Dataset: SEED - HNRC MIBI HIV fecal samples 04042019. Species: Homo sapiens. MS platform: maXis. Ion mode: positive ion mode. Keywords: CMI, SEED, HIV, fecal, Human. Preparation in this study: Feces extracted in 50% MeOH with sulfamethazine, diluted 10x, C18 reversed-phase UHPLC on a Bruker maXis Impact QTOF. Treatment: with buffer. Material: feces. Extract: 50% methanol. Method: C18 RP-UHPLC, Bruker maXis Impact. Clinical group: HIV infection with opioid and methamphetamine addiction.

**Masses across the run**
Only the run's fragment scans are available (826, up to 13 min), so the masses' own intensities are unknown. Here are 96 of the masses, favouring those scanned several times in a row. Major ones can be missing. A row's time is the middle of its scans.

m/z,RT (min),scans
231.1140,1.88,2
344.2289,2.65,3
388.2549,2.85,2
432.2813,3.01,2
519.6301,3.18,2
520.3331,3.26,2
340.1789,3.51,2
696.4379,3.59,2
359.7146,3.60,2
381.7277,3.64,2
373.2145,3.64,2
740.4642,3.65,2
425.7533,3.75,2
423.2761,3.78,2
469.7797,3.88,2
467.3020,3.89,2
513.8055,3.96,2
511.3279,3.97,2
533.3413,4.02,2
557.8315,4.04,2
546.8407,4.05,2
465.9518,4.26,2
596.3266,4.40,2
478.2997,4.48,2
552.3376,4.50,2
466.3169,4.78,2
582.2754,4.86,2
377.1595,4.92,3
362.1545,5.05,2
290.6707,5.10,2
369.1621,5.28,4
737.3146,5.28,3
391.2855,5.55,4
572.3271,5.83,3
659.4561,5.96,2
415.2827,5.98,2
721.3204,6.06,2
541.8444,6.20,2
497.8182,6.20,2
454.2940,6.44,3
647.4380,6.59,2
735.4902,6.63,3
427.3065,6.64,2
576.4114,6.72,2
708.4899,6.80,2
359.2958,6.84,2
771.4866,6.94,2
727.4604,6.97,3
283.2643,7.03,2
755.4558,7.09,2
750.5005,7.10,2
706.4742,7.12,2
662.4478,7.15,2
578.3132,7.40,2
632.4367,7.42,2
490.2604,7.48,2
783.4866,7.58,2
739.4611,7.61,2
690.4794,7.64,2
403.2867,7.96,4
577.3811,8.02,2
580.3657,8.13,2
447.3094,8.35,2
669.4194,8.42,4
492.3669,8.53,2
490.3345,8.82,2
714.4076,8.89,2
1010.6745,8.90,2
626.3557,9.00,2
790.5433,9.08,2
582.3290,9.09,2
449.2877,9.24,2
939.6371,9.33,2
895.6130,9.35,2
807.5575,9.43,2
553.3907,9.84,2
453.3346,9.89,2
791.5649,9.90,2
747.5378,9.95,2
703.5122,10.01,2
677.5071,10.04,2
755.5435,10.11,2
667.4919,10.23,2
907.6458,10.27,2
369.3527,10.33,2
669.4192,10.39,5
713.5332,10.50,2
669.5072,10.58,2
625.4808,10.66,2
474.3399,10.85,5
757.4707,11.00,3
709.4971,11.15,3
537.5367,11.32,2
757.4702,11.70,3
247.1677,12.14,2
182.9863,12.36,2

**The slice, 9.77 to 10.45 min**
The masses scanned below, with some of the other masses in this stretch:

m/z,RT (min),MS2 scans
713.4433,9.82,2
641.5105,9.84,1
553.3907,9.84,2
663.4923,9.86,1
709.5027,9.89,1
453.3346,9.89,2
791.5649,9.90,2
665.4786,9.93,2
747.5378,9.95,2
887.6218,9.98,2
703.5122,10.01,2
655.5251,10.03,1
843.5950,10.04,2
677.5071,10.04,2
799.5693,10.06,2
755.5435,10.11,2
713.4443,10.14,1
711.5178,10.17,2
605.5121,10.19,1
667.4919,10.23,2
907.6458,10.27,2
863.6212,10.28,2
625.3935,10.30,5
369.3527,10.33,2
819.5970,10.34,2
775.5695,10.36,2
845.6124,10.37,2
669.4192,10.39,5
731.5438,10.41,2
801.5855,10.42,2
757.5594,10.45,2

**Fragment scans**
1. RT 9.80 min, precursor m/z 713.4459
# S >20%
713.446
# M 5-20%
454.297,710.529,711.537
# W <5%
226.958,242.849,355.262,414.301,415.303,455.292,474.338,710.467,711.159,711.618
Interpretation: Best ion formula, uncertain: C36H66NaO12+. Another ion of the same compound would help confirm this.

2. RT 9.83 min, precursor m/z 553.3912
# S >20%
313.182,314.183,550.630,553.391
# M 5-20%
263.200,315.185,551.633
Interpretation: Best ion formula, uncertain: C30H58NaO5S+.
Ranked candidates for C30H58O5S [M+Na]+:
- 0.37 Didodecyl 3,3'-sulphinylbispropionate, CCCCCCCCCCCCOC(=O)CC[S+]([O-])CCC(=O)OCCCCCCCCCCCC
- 0.63 something else
Assigned peaks:
- 553.391 precursor
- 313.182 C15H30NaO3S+
- 263.200 C15H28NaO2+

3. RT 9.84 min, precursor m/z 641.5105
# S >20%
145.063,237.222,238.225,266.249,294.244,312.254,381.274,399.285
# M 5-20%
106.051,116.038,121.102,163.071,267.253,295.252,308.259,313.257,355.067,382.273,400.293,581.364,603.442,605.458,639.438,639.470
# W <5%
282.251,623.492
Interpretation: Likely formula C36H68N2O7 ([M+H]+, ion C36H69N2O7+). Likely class: Carboxylic acids and derivatives.
Ranked candidates for C36H68N2O7 [M+H]+:
- 0.21 Topostin D (D640), CCCCCCCCCCCCCC(CC(=O)NCC(=O)NC(CO)C(=O)O)OC(=O)CCCCCCCCCCCC(C)C
- 0.20 CC(C)CCCCCCCCCCCC(=O)OC(CCCCCCCCCCC(C)C)CC(=O)NCC(=O)NC(CO)C(=O)O
- 0.13 NAGlySer 15:0/16:0, CCCCCCCCCCCCCCC(=O)OC(CCCCCCCC)CCCCCCC(=O)NCC(=O)NC(CO)C(=O)O
- 0.46 something else
Assigned peaks:
- 312.254 C18H34NO3+
- 308.259 C19H34NO2+
- 294.244 C18H32NO2+
- 266.249 C17H32NO+
- 237.222 C16H29O+
- 145.063 C5H9N2O3+
- 121.102 C9H13+
- 106.051 C3H8NO3+

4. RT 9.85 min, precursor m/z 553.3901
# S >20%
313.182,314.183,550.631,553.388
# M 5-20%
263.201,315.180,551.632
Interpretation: Best ion formula, uncertain: C30H58NaO5S+.
Ranked candidates for C30H58O5S [M+Na]+:
- 0.37 Didodecyl 3,3'-sulphinylbispropionate, CCCCCCCCCCCCOC(=O)CC[S+]([O-])CCC(=O)OCCCCCCCCCCCC
- 0.63 something else
Assigned peaks:
- 553.388 precursor
- 313.182 C15H30NaO3S+

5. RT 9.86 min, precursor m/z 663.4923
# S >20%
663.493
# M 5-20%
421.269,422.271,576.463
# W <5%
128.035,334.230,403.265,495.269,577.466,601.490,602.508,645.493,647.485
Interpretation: Appears at about the same time as scan 3, and together they fit one molecule, C36H68N2O7, as [M+H]+ there and [M+Na]+ here. Tentatively Topostin D (D640), CCCCCCCCCCCCCC(CC(=O)NCC(=O)NC(CO)C(=O)O)OC(=O)CCCCCCCCCCCC(C)C or a related isomer (C36H68N2O7, [M+Na]+). Likely class: Carboxylic acids and derivatives.
Assigned peaks:
- 663.493 precursor
- 577.466 C34H61N2O5+
- 421.269 C21H38N2NaO5+
- 128.035 C5H6NO3+

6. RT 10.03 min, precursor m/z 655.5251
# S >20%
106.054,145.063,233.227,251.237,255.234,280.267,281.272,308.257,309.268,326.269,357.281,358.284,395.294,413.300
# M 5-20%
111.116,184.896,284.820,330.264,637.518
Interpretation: Likely formula C37H70N2O7 ([M+H]+, ion C37H71N2O7+). Likely class: Carboxylic acids and derivatives.
Ranked candidates for C37H70N2O7 [M+H]+:
- 0.47 CC(C)CCCCCCCCCCCC(=O)OC(CCCCCCCCCCCC(C)C)CC(=O)NCC(=O)NC(CO)C(=O)O
- 0.11 NAGlySer 15:0/17:0, CCCCCCCCCCCCCCC(=O)OC(CCCCCCCC)CCCCCCCC(=O)NCC(=O)NC(CO)C(=O)O
- 0.42 something else
Assigned peaks:
- 637.518 C37H69N2O6+ loss of H2O
- 395.294 C22H39N2O4+
- 357.281 C24H37O2+
- 280.267 C18H34NO+
- 255.234 C16H31O2+
- 233.227 C17H29+
- 145.063 C5H9N2O3+
- 106.054 C6H6N2+•

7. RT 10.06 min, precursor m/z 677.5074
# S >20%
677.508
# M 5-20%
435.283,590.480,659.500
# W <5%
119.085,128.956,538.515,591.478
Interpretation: Comes out with scan 6, and the two masses fit one molecule, C37H70N2O7, as [M+H]+ there and [M+Na]+ here. So this ion is probably C37H70N2NaO7+.
Ranked candidates for C37H70N2O7 [M+Na]+:
- 0.43 CC(C)CCCCCCCCCCCC(=O)OC(CCCCCCCCCCCC(C)C)CC(=O)NCC(=O)NC(CO)C(=O)O
- 0.06 NAGlySer 15:0/17:0, CCCCCCCCCCCCCCC(=O)OC(CCCCCCCC)CCCCCCCC(=O)NCC(=O)NC(CO)C(=O)O
- 0.04 CCCC(C)CCCCCCCCCC(CC(=O)NCC(=O)NC(CO)C(=O)O)OC(=O)CCCCCCCCCCCC(C)C
- 0.47 something else
Assigned peaks:
- 677.508 precursor
- 659.500 C37H68N2NaO6+ loss of H2O

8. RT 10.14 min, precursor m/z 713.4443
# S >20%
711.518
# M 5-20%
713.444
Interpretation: Best ion formula, uncertain: C36H66NaO12+. Another ion of the same compound would help confirm this. Much of the strong signal is not assigned to this ion.

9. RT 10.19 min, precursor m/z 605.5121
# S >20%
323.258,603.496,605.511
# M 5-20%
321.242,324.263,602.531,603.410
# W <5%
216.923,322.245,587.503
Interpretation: Tentative formulas, best first: C33H69N2O7+, score 0.76. If right, neutral C33H68N2O7, [M+H]+. If C33H69N2O7+: assigned ions: 587.503 C33H67N2O6+, 323.258 C15H35N2O5+, 321.242 C15H33N2O5+. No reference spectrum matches.

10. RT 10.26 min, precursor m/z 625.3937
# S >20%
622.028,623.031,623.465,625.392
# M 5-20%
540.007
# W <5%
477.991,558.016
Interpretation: Best ion formula, uncertain: C32H58NaO10+. Another ion of the same compound would help confirm this. Much of the strong signal is not assigned to this ion.

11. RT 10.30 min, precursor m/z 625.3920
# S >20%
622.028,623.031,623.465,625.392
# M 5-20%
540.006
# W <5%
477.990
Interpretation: Best ion formula, uncertain: C32H58NaO10+. Another ion of the same compound would help confirm this. Much of the strong signal is not assigned to this ion.

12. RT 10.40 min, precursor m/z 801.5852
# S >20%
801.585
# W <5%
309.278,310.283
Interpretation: Likely formula C46H82O9 ([M+Na]+, ion C46H82NaO9+). Another ion of the same compound would help confirm this.
Assigned peaks:
- 801.585 precursor
- 309.278 C18H38NaO2+

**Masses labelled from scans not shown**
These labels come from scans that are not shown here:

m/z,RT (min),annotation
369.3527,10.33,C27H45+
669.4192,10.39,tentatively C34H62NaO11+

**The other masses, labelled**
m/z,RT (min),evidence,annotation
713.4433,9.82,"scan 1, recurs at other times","tentatively C36H66NaO12+ (perhaps background, or a peak's tail)"
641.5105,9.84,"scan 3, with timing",probably [M+H]+ of the molecule that gives 663.4923 (tentatively Topostin D (D640) or an isomer)
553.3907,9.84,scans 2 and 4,tentatively C30H58NaO5S+
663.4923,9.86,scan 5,"tentatively Topostin D (D640) or an isomer, C36H68N2O7 [M+Na]+"
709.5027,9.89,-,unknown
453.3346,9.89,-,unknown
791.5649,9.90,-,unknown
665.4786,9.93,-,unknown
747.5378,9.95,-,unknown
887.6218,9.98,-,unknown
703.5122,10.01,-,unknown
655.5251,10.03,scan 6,probably C37H70N2O7 [M+H]+
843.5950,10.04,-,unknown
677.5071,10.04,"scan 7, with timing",probably [M+Na]+ of the molecule that gives 655.5251 (C37H70N2O7)
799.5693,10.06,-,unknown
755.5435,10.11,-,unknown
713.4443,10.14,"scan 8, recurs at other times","tentatively C36H66NaO12+ (the spectrum may be mixed) (perhaps background, or a peak's tail)"
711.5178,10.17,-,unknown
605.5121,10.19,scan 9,unknown
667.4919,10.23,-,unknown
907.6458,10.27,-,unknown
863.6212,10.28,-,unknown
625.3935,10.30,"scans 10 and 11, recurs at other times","tentatively C32H58NaO10+ (the spectrum may be mixed) (perhaps background, or a peak's tail)"
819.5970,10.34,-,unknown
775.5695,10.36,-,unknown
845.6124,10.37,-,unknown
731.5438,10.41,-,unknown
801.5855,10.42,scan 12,probably C46H82O9 [M+Na]+
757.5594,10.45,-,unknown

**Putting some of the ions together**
- At 9.86 min, 2 masses probably come from one molecule, tentatively Topostin D (D640) or an isomer (C36H68N2O7): 663.4923 [M+Na]+ and 641.5105 [M+H]+.
- At 10.03 min, 2 masses probably come from one molecule, C37H70N2O7: 655.5251 [M+H]+ and 677.5071 [M+Na]+.